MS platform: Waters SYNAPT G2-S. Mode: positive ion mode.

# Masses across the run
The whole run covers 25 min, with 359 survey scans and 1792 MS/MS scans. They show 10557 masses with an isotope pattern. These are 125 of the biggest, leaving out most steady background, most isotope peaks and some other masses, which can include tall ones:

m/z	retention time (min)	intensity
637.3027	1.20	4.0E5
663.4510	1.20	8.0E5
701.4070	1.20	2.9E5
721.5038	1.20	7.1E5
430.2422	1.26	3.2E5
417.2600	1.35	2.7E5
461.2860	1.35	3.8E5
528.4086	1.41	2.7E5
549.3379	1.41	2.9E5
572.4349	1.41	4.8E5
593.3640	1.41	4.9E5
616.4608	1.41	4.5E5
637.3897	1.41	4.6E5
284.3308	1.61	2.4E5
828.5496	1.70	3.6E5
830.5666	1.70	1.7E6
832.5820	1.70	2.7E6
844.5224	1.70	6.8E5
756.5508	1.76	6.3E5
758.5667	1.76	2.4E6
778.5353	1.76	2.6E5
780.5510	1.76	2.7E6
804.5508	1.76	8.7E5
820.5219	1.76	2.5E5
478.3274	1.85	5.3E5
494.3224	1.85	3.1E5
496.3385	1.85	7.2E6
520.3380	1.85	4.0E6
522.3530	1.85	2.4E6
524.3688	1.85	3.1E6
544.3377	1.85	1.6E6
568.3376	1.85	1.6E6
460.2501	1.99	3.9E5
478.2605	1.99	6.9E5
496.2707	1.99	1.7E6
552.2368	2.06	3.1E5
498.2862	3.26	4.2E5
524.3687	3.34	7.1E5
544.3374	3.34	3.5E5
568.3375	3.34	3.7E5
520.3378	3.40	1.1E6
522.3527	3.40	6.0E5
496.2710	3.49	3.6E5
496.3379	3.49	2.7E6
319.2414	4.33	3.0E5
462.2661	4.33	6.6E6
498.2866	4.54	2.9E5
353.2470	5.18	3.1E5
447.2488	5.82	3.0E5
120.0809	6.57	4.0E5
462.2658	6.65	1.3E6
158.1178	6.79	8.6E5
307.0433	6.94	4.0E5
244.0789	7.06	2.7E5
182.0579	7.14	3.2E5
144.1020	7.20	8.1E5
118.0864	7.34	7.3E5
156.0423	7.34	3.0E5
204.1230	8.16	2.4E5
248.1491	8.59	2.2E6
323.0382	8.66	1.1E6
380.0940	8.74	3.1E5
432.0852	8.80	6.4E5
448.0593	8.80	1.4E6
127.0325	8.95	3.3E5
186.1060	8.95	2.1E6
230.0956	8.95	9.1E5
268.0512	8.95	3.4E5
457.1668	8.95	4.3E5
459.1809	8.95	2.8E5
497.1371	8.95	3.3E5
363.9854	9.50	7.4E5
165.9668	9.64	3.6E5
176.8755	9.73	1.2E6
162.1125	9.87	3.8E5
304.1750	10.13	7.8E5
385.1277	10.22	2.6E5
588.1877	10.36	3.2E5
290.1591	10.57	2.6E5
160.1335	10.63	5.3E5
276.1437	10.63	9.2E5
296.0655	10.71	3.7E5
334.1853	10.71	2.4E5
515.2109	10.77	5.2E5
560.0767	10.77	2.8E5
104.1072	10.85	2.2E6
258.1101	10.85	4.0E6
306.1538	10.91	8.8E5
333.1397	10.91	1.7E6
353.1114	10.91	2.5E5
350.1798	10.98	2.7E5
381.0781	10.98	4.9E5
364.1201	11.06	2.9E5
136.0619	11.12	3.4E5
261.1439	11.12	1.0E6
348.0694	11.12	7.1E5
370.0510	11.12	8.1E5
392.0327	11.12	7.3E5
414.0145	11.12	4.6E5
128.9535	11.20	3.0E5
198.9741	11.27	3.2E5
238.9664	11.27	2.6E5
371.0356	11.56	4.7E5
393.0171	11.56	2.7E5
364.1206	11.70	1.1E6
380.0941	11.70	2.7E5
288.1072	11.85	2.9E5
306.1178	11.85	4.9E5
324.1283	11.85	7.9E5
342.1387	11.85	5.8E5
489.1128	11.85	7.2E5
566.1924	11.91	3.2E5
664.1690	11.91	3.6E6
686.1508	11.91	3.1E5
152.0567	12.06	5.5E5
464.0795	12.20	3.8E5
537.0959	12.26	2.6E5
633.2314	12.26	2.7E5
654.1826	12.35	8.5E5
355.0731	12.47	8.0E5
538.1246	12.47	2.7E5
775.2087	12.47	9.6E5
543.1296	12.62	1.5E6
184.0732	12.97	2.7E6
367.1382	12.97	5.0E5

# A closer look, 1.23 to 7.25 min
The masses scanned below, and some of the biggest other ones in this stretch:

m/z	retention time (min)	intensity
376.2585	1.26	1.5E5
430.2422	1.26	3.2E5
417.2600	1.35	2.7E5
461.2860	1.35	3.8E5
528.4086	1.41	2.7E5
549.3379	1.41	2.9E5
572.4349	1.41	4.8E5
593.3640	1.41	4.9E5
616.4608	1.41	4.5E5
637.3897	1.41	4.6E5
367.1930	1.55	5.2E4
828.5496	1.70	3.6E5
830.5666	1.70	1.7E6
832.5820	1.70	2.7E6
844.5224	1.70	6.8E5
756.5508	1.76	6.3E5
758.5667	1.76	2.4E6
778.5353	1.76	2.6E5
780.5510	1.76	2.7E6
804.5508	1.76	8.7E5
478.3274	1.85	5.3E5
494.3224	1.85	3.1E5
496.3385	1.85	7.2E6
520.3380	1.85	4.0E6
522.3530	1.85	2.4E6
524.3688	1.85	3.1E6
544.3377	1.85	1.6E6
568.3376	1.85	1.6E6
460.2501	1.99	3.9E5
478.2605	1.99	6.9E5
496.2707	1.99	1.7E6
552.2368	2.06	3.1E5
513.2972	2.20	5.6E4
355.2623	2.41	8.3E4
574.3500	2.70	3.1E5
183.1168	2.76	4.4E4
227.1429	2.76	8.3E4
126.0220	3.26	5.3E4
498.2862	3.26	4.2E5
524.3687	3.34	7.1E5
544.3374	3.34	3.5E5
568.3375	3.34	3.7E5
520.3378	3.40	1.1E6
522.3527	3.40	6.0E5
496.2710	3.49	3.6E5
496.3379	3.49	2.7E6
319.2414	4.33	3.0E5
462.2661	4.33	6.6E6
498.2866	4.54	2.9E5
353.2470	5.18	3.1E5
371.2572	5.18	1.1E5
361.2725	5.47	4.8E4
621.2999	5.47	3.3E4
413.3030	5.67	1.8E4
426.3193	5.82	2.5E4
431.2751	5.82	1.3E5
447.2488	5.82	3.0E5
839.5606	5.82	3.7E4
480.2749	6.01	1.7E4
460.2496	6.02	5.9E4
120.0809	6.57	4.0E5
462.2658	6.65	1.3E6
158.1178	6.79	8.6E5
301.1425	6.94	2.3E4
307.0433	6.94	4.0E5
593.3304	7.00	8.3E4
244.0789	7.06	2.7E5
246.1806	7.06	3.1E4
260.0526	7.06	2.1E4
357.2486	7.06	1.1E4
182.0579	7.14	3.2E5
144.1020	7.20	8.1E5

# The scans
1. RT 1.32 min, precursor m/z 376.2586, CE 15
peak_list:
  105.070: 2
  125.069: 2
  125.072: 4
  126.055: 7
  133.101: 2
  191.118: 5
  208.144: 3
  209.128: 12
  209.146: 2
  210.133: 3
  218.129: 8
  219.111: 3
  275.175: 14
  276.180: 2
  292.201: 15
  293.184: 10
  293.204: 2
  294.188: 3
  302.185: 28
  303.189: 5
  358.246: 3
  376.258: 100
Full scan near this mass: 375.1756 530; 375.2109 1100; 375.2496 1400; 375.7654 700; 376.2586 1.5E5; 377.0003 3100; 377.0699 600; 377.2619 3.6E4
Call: C21H34N3O3+; most likely C21H33N3O3 as [M+H]+. No structure assigned. Class: Benzene and substituted derivatives.
Peak assignments:
- 376.258 = C21H34N3O3+ precursor
- 302.185 = C17H24N3O2+ loss of C4H10O
- 292.201 = C16H26N3O2+ loss of C5H8O
- 275.175 = C16H23N2O2+
- 218.129 = C12H16N3O+
- 209.128 = C11H17N2O2+
- 208.144 = C11H18N3O+
- 191.118 = C11H15N2O+
- 133.101 = C10H13+
- 126.055 = C6H8NO2+
- 125.072 = C6H9N2O+
- 105.070 = C8H9+
Ranked candidates for C21H33N3O3 [M+H]+:
- CC(C)(C)C(=O)Nc1cc(NC(=O)C(C)(C)C)cc(NC(=O)C(C)(C)C)c1: 0.61
- none of these: 0.39

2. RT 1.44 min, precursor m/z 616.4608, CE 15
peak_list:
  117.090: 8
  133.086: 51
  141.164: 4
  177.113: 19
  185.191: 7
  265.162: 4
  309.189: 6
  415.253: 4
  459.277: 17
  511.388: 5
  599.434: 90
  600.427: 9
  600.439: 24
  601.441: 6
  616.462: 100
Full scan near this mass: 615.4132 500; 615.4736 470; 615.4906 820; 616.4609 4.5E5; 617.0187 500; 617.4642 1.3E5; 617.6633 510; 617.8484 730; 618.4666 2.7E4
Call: C30H66NO11+; most likely C30H62O11 as [M+NH4]+. No structure assigned. Class: Organooxygen compounds.
Peak assignments:
- 616.462 = C30H66NO11+ precursor
- 599.434 = C30H63O11+ loss of NH3
- 415.253 = C18H39O10+
- 185.191 = C12H25O+
- 177.113 = C8H17O4+
- 141.164 = C10H21+
- 133.086 = C6H13O3+
- 117.090 = C6H13O2+
Ranked candidates for C30H62O11 [M+NH4]+:
- CCCCCCCCCCOCCOCCOCCOCCOCCOCCOCCOCCOCCOCCO: 0.52
- none of these: 0.48

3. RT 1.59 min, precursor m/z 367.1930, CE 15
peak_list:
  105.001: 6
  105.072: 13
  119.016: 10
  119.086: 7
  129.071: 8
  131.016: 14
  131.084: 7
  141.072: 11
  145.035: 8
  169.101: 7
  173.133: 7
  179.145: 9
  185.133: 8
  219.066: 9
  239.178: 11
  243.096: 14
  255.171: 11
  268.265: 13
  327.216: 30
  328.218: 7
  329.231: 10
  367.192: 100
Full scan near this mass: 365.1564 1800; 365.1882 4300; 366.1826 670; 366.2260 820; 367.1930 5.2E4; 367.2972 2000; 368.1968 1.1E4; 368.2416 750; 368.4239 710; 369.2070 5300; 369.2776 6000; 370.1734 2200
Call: By mass alone: 173.133 C13H17+, 169.101 C13H13+, 129.071 C10H9+, 119.086 C9H11+. No formula scored well. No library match.

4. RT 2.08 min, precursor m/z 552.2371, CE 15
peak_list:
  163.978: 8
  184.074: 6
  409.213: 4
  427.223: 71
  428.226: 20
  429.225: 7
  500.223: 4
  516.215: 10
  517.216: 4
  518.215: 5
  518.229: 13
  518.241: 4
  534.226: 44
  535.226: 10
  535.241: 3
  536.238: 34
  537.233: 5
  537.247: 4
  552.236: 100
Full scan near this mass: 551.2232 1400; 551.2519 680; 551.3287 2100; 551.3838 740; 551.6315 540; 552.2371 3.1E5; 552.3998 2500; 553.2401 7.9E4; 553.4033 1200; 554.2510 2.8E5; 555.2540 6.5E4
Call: Tentative composition C26H43KNO7S+. Class: Steroids and steroid derivatives. This ion alone may not settle the call.
Peak assignments:
- 552.236 = C26H43KNO7S+ precursor
- 534.226 = C26H41KNO6S+ loss of H2O
- 429.225 = C20H38KO7+
- 427.223 = C24H36KO4+
- 409.213 = C24H34KO3+
- 163.978 = C2H7KNO3S+

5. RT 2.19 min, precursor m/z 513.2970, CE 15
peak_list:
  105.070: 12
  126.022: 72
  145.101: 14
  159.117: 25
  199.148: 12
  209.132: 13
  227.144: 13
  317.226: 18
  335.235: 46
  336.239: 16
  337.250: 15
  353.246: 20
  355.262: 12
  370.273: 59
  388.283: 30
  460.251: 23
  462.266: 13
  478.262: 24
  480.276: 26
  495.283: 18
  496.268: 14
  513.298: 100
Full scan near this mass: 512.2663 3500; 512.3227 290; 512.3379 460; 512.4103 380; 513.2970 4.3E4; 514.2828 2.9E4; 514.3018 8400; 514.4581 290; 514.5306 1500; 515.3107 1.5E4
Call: Tentative composition C26H45N2O6S+.
Peak assignments:
- 513.298 = C26H45N2O6S+ precursor
- 478.262 = C26H40NO5S+ loss of H2O + NH3
- 460.251 = C26H38NO4S+ loss of 2 H2O + NH3
- 388.283 = C24H38NO3+
- 370.273 = C24H36NO2+
- 355.262 = C24H35O2+
- 337.250 = C19H33N2O3+
- 227.144 = C16H19O+
- 199.148 = C15H19+
- 159.117 = C12H15+
- 145.101 = C11H13+
- 126.022 = C2H8NO3S+
- 105.070 = C8H9+
Ranked candidates for C26H44N2O6S [M+H]+:
- CC(CCC(=O)NCCS(=O)(=O)O)C1CCC2C3C(=NO)CC4CC(O)CCC4(C)C3CCC12C (in silico): 0.12
- none of these: 0.88

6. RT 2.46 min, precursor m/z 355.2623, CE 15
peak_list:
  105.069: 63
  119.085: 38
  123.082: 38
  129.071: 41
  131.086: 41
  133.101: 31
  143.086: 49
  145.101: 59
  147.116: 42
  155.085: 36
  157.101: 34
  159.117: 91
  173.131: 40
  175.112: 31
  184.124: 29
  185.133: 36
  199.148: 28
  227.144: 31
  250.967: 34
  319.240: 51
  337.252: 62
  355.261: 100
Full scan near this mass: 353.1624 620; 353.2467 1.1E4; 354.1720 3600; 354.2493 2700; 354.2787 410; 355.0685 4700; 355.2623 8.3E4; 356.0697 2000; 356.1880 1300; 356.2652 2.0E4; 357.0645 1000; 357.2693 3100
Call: Composition C24H35O2+; not identified further. Class: Steroids and steroid derivatives.
Peak assignments:
- 355.261 = C24H35O2+ precursor
- 337.252 = C24H33O+ loss of H2O
- 227.144 = C16H19O+
- 199.148 = C15H19+
- 185.133 = C14H17+
- 175.112 = C12H15O+
- 159.117 = C12H15+
- 157.101 = C12H13+
- 155.085 = C12H11+
- 147.116 = C11H15+
- 145.101 = C11H13+
- 143.086 = C11H11+
- 133.101 = C10H13+
- 131.086 = C10H11+
- 119.085 = C9H11+
- 105.069 = C8H9+

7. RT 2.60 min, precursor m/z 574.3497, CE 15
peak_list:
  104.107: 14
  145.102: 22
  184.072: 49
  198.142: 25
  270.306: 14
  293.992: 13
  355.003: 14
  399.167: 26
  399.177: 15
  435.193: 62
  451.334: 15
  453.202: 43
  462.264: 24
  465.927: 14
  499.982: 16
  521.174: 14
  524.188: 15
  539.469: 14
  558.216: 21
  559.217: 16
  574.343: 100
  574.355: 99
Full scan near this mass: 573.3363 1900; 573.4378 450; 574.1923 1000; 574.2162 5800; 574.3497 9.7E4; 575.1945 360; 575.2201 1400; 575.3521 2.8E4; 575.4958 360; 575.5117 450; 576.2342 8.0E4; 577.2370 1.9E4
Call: By mass alone: 145.102 C11H13+, 104.107 C5H14NO+. Possible markers: 104.107 (choline). No formula scored well. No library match.

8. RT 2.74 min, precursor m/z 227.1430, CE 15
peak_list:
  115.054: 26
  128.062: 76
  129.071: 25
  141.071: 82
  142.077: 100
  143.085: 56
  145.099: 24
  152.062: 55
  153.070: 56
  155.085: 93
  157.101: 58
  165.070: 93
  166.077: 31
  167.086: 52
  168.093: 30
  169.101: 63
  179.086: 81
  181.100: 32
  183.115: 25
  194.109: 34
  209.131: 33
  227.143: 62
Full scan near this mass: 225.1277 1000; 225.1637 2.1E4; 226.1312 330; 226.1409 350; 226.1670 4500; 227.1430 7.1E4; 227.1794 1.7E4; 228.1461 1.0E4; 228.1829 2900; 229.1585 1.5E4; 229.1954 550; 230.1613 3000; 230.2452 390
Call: Tentative composition C16H19O+.
Peak assignments:
- 227.143 = C16H19O+ precursor
- 209.131 = C16H17+ loss of H2O
- 194.109 = C15H14+•
- 179.086 = C14H11+
- 169.101 = C13H13+ loss of C3H6O
- 168.093 = C13H12+•
- 167.086 = C13H11+ loss of C3H8O
- 166.077 = C13H10+•
- 165.070 = C13H9+
- 157.101 = C12H13+ loss of C4H6O
- 155.085 = C12H11+ loss of C4H8O
- 153.070 = C12H9+ loss of C4H10O
- 152.062 = C12H8+•
- 143.085 = C11H11+ loss of C5H8O
- 142.077 = C11H10+•
- 141.071 = C11H9+ loss of C5H10O
- 128.062 = C10H8+•
- 115.054 = C9H7+

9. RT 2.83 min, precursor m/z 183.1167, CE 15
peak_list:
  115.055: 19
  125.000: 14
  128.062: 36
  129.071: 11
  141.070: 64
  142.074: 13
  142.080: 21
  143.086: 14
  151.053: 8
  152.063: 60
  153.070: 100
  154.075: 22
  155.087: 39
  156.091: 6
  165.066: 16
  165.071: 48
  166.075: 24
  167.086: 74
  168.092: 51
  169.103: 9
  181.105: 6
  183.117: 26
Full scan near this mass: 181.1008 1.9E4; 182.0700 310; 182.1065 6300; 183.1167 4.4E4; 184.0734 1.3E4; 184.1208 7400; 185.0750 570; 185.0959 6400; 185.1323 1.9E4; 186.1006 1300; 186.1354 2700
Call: Tentative composition C14H15+. May be an in-source fragment.
Peak assignments:
- 183.117 = C14H15+ precursor
- 168.092 = C13H12+•
- 167.086 = C13H11+ loss of CH4
- 155.087 = C12H11+ loss of C2H4
- 153.070 = C12H9+ loss of C2H6
- 143.086 = C11H11+ loss of C3H4
- 141.070 = C11H9+ loss of C3H6
- 128.062 = C10H8+•
- 115.055 = C9H7+ loss of C5H8

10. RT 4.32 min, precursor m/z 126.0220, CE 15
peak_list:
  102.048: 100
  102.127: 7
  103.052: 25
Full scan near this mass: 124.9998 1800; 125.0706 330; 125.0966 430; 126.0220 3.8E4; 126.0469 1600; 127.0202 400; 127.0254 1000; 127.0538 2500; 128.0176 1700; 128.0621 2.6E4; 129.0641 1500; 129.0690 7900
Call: Tentative composition C2H8NO3S+. May be an in-source fragment. Much of the strong signal is not assigned to this ion.

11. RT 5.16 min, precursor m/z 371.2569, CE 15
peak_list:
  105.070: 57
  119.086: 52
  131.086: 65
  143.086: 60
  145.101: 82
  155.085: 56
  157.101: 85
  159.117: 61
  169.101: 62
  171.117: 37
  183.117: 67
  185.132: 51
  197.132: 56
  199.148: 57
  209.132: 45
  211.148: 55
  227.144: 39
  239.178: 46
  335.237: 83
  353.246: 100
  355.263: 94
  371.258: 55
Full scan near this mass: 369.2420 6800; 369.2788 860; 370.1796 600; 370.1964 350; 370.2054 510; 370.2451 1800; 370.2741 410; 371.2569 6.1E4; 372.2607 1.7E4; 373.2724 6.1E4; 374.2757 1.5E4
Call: Composition C24H35O3+; not identified further. Class: Steroids and steroid derivatives.
Peak assignments:
- 371.258 = C24H35O3+ precursor
- 353.246 = C24H33O2+ loss of H2O
- 335.237 = C24H31O+ loss of 2 H2O
- 239.178 = C18H23+
- 227.144 = C16H19O+
- 211.148 = C16H19+
- 209.132 = C16H17+
- 199.148 = C15H19+
- 197.132 = C15H17+
- 185.132 = C14H17+
- 183.117 = C14H15+
- 171.117 = C13H15+
- 169.101 = C13H13+
- 159.117 = C12H15+
- 157.101 = C12H13+
- 155.085 = C12H11+
- 145.101 = C11H13+
- 143.086 = C11H11+
- 131.086 = C10H11+
- 119.086 = C9H11+
- 105.070 = C8H9+

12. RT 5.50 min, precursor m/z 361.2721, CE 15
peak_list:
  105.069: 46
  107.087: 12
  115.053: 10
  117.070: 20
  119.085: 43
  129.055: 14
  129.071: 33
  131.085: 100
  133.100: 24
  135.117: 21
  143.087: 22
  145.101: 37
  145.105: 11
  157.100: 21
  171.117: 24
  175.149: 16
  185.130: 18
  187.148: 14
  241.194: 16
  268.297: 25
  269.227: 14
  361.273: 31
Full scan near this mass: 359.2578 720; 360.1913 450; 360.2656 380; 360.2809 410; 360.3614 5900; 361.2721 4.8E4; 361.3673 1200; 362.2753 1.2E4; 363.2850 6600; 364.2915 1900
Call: Composition C23H37O3+; not identified further.
Peak assignments:
- 361.273 = C23H37O3+ precursor
- 269.227 = C20H29+ loss of C3H8O3
- 241.194 = C18H25+
- 187.148 = C14H19+
- 175.149 = C13H19+
- 171.117 = C13H15+
- 145.101 = C11H13+
- 135.117 = C10H15+
- 133.100 = C10H13+
- 131.085 = C10H11+
- 129.055 = C6H9O3+
- 119.085 = C9H11+
- 117.070 = C9H9+
- 107.087 = C8H11+
- 105.069 = C8H9+

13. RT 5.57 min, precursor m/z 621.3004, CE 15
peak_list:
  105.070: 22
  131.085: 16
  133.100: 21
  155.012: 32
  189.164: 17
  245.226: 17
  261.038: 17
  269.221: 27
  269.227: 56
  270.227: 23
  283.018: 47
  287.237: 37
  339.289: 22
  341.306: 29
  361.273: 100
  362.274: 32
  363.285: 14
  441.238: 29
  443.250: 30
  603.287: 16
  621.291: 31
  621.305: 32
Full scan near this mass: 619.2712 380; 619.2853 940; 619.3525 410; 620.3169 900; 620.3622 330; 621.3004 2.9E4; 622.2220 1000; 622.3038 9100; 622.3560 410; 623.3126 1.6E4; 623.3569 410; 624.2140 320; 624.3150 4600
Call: Likely the lipid LPI 20:4 (C29H49O12P, [M+H]+).
Peak assignments:
- 621.305 = C29H50O12P+ precursor
- 361.273 = C23H37O3+
- 341.306 = C21H41O3+
- 339.289 = C21H39O3+
- 287.237 = C20H31O+
- 269.227 = C20H29+
- 245.226 = C18H29+
- 189.164 = C14H21+
- 133.100 = C10H13+
- 131.085 = C10H11+
- 105.070 = C8H9+

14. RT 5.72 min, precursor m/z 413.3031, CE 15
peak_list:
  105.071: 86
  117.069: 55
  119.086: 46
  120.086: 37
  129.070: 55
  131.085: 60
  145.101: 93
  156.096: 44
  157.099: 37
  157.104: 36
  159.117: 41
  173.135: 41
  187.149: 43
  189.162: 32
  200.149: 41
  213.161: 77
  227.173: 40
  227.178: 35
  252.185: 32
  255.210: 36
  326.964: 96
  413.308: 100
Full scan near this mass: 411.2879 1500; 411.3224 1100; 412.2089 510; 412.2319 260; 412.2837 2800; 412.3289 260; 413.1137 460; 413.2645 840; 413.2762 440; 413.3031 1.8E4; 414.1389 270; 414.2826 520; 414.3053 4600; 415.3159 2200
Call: Tentative composition C27H41O3+.

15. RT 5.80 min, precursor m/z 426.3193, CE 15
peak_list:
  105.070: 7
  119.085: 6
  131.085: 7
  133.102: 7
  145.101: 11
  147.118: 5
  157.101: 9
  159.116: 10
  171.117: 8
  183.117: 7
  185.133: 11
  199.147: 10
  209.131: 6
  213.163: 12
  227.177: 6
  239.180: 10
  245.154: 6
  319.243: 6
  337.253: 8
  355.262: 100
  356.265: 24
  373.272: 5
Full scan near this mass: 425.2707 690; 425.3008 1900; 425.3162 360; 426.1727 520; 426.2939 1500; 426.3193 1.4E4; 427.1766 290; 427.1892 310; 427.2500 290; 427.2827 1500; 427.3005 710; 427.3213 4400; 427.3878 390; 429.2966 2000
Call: C24H40O5, [M+NH4]+: cholic acid or an isomer (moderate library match). CC(CCC(=O)O)C1CCC2C3C(O)CC4CC(O)CCC4(C)C3CC(O)C12C. Belongs to Steroids and steroid derivatives.
Peak assignments:
- 355.262 = C24H35O2+
- 337.253 = C24H33O+
- 213.163 = C16H21+
- 199.147 = C15H19+
- 185.133 = C14H17+
- 183.117 = C14H15+
- 171.117 = C13H15+
- 159.116 = C12H15+
- 157.101 = C12H13+
- 145.101 = C11H13+
- 133.102 = C10H13+
- 131.085 = C10H11+
- 119.085 = C9H11+
- 105.070 = C8H9+

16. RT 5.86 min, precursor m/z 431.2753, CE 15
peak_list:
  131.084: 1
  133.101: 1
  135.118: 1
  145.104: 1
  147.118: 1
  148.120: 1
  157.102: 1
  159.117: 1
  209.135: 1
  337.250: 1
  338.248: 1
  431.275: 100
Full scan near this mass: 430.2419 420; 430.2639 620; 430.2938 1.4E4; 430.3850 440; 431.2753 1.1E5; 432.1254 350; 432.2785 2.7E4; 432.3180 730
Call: Comes out with scan 15, and the two masses fit one molecule, C24H40O5, as [M+NH4]+ there and [M+Na]+ here. [M+Na]+ of C24H40O5; a weak lead is cholic acid, CC(CCC(=O)O)C1CCC2C3C(O)CC4CC(O)CCC4(C)C3CC(O)C12C or something close to it. Class: Steroids and steroid derivatives. This ion alone may not settle the call.
Peak assignments:
- 431.275 = C24H40NaO5+ precursor
- 337.250 = C22H34NaO+ loss of C2H6O4
- 159.117 = C12H15+
- 157.102 = C12H13+
- 135.118 = C10H15+
- 133.101 = C10H13+

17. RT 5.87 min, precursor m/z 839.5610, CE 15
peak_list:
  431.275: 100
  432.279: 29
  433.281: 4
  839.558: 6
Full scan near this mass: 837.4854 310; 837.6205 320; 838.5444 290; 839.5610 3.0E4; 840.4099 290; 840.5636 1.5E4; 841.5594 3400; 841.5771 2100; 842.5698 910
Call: Comes out with scan 15, and the two masses fit one molecule, C24H40O5, as [M+NH4]+ there and [2M+Na]+ here. So this ion is probably C48H80NaO10+.

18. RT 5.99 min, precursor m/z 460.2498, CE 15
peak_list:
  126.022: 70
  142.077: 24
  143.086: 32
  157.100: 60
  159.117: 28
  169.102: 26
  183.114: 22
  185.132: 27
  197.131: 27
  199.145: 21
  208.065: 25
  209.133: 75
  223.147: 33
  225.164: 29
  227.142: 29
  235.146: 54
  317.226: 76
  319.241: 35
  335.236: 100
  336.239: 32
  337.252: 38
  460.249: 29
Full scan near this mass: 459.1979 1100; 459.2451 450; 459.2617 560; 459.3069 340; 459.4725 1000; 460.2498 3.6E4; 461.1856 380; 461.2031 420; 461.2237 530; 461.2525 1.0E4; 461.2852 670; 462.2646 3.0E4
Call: Composition C26H38NO4S+; not identified further. This ion alone may not settle the call.
Peak assignments:
- 460.249 = C26H38NO4S+ precursor
- 337.252 = C24H33O+
- 335.236 = C24H31O+
- 319.241 = C24H31+
- 317.226 = C24H29+
- 225.164 = C17H21+
- 209.133 = C16H17+
- 208.065 = C7H14NO4S+
- 169.102 = C13H13+
- 159.117 = C12H15+
- 143.086 = C11H11+
- 142.077 = C11H10+•
- 126.022 = C2H8NO3S+

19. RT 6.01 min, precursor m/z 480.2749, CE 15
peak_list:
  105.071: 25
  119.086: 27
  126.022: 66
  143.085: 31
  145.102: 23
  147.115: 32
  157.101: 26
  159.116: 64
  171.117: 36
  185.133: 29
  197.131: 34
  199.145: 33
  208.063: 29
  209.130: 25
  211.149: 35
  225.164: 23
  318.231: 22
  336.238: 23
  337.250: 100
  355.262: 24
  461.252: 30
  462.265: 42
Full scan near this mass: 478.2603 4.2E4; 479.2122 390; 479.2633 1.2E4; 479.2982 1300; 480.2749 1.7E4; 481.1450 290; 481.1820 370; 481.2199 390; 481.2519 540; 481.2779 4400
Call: Tentative composition C26H42NO5S+. Class: Steroids and steroid derivatives.
Peak assignments:
- 462.265 = C26H40NO4S+ loss of H2O
- 355.262 = C24H35O2+
- 225.164 = C17H21+
- 211.149 = C16H19+
- 185.133 = C14H17+
- 171.117 = C13H15+
- 159.116 = C12H15+
- 157.101 = C12H13+
- 145.102 = C11H13+
- 143.085 = C11H11+
- 126.022 = C2H8NO3S+
- 119.086 = C9H11+
- 105.071 = C8H9+

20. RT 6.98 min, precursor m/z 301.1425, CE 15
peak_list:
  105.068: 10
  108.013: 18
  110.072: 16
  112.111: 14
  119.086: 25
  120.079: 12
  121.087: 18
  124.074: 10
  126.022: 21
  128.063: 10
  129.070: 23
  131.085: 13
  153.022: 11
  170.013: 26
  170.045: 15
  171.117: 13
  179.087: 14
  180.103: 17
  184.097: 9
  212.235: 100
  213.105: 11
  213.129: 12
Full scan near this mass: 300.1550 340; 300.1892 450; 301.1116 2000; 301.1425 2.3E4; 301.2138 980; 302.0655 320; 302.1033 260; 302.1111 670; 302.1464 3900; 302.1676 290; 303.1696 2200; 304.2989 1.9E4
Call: Tentative composition C18H21O4+. Much of the strong signal is not assigned to this ion.

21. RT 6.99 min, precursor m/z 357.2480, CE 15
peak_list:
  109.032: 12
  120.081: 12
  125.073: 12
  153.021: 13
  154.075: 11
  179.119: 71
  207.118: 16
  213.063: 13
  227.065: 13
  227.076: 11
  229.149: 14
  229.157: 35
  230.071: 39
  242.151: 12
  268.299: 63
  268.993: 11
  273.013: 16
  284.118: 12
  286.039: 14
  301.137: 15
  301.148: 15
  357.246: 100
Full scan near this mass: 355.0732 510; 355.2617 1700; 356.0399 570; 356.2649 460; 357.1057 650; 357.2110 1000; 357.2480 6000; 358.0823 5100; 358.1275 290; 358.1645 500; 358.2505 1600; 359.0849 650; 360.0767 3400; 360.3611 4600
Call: By mass alone: 120.081 C8H10N+. Possible markers: 120.081 (phenylalanine immonium). No formula scored well. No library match. The spectrum may be mixed.

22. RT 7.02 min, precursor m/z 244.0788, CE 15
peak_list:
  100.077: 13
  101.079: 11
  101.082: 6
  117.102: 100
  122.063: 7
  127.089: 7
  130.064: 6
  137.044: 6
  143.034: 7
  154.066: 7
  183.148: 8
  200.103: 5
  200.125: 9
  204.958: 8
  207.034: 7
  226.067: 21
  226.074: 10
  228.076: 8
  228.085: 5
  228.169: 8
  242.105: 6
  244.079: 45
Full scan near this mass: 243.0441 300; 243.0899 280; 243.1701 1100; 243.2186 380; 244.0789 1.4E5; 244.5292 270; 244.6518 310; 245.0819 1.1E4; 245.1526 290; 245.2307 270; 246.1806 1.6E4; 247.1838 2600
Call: By mass alone: 154.066 C11H8N+. No formula scored well. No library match.

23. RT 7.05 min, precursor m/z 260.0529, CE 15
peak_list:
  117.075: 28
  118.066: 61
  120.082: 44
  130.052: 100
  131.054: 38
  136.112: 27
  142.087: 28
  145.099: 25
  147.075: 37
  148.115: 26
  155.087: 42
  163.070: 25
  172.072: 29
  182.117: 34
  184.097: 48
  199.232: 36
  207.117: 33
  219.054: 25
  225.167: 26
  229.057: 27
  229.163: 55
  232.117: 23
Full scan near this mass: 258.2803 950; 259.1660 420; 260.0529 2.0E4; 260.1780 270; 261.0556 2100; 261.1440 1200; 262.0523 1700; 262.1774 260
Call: By mass alone: 120.082 C8H10N+, 118.066 C8H8N+. Possible markers: 120.082 (phenylalanine immonium). No formula scored well. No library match.

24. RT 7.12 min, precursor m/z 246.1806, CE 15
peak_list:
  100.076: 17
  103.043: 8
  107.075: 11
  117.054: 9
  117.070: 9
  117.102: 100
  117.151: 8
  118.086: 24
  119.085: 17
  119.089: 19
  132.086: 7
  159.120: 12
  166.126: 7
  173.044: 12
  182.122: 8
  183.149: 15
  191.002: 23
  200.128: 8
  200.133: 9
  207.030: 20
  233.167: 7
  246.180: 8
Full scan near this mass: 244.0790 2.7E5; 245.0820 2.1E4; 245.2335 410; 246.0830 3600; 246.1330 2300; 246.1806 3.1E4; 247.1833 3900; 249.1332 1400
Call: By mass alone: 118.086 C5H12NO2+, 117.102 C5H13N2O+, 117.054 C5H9O3+, 100.076 C5H10NO+. Formula candidates: C11H24N3O3+ 0.23. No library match.

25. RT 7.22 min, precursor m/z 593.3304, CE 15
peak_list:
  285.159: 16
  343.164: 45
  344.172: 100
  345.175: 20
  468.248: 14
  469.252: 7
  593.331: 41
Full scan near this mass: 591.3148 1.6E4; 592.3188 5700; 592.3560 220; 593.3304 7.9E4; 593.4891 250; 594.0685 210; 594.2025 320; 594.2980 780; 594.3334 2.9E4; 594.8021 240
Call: C33H45N4O6+; most likely C33H44N4O6 as [M+H]+. No structure assigned. Class: Tetrapyrroles and derivatives.
Peak assignments:
- 593.331 = C33H45N4O6+ precursor
- 468.248 = C26H34N3O5+
- 344.172 = C19H24N2O4+•
- 343.164 = C19H23N2O4+
- 285.159 = C17H21N2O2+
Ranked candidates for C33H44N4O6 [M+H]+:
- CCC1=C(C)C(Cc2[nH]c(C=C3N=C(CC4NC(=O)C(C)C4CC)C(C)=C3CCC(=O)O)c(CCC(=O)O)c2C)NC1=O (in silico): 0.16
- none of these: 0.84

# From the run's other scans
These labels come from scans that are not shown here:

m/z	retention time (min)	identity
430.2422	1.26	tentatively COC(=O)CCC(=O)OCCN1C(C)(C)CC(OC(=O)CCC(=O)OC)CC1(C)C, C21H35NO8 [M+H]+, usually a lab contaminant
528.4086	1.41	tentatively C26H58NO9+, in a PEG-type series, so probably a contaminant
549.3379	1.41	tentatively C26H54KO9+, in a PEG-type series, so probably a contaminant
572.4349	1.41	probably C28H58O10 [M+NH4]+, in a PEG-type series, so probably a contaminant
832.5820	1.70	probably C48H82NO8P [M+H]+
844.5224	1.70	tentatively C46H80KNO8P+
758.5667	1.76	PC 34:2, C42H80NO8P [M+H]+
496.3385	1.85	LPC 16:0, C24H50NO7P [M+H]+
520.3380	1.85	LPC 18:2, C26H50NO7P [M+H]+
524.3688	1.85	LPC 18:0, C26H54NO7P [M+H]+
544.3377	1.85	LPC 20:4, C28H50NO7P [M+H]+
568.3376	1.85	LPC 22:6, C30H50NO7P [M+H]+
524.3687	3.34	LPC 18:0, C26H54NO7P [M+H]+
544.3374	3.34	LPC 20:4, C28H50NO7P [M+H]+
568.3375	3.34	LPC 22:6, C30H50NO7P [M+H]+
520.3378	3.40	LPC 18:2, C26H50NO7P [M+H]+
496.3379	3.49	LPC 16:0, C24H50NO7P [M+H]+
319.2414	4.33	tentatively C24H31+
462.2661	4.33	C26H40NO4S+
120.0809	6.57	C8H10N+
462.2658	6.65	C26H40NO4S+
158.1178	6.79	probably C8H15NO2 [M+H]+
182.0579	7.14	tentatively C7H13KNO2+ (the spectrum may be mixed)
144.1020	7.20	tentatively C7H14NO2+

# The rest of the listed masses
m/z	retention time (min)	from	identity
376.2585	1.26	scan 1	probably C21H33N3O3 [M+H]+
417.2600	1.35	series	likely an ethoxylated polymer, in a series with steps of C2H4O
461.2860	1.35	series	likely an ethoxylated polymer, in a series with steps of C2H4O
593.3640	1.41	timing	probably [M+K]+ of the molecule that gives 572.4349 (C28H58O10), in a PEG-type series, so probably a contaminant
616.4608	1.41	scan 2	probably C30H62O11 [M+NH4]+, in a PEG-type series, so probably a contaminant
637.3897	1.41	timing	probably [M+K]+ of the molecule that gives 616.4608 (C30H62O11), in a PEG-type series, so probably a contaminant
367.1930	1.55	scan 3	unlabelled
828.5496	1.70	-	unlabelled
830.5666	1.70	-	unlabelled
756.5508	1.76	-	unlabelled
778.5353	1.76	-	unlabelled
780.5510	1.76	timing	probably [M+Na]+ of the molecule that gives 758.5667 (PC 34:2)
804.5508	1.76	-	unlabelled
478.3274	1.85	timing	probably [M+H-H2O]+ of the molecule that gives 496.3385 (LPC 16:0)
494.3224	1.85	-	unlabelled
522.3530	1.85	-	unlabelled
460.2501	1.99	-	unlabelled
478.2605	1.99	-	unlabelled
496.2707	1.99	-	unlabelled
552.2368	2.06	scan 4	tentatively C26H43KNO7S+
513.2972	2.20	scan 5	tentatively C26H45N2O6S+
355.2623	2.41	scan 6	C24H35O2+
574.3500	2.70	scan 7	unlabelled
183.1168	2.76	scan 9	tentatively C14H15+
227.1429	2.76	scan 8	tentatively C16H19O+
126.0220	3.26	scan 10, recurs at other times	tentatively C2H8NO3S+ (the spectrum may be mixed) (perhaps background, or a peak's tail)
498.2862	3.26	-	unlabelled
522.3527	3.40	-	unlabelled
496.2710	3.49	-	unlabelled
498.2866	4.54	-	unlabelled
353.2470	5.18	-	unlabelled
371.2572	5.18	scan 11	C24H35O3+
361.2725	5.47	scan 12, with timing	C23H37O3+, probably an in-source fragment of the molecule that gives 621.2999 (likely LPI 20:4)
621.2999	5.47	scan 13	likely LPI 20:4, C29H49O12P [M+H]+
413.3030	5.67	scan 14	tentatively C27H41O3+
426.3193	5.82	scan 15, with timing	probably [M+NH4]+ of the molecule that gives 431.2751 (tentatively cholic acid or an isomer)
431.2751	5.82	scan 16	tentatively cholic acid or an isomer, C24H40O5 [M+Na]+
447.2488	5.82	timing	probably [M+K]+ of the molecule that gives 431.2751 (tentatively cholic acid or an isomer)
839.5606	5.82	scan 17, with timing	probably [2M+Na]+ of the molecule that gives 431.2751 (tentatively cholic acid or an isomer)
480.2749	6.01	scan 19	tentatively C26H42NO5S+
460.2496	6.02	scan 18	probably C26H38NO4S+
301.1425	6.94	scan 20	tentatively C18H21O4+ (the spectrum may be mixed)
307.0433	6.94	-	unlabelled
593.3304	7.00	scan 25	probably C33H44N4O6 [M+H]+
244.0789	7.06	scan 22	unlabelled
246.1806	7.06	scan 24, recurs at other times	unlabelled (perhaps background, or a peak's tail)
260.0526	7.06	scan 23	unlabelled
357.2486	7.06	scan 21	unlabelled

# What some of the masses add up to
- At 1.41 min, 2 masses probably come from one molecule, C30H62O11, in a PEG-type series, so probably a contaminant: 616.4608 [M+NH4]+ and 637.3897 [M+K]+.
- At 1.41 min, 2 masses probably come from one molecule, C28H58O10, in a PEG-type series, so probably a contaminant: 572.4349 [M+NH4]+ and 593.3640 [M+K]+.
- At 1.76 min, 2 masses probably come from one molecule, PC 34:2 (C42H80NO8P): 758.5667 [M+H]+ and 780.5510 [M+Na]+.
- At 1.85 min, 2 masses probably come from one molecule, LPC 16:0 (C24H50NO7P): 496.3385 [M+H]+ and 478.3274 [M+H-H2O]+.
- At 5.47 min, 2 masses probably come from one molecule, likely LPI 20:4 (C29H49O12P): 621.2999 [M+H]+ and 361.2725 fragment.
- At 5.82 min, 4 masses probably come from one molecule, tentatively cholic acid or an isomer (C24H40O5): 431.2751 [M+Na]+, 426.3193 [M+NH4]+, 447.2488 [M+K]+ and 839.5606 [2M+Na]+.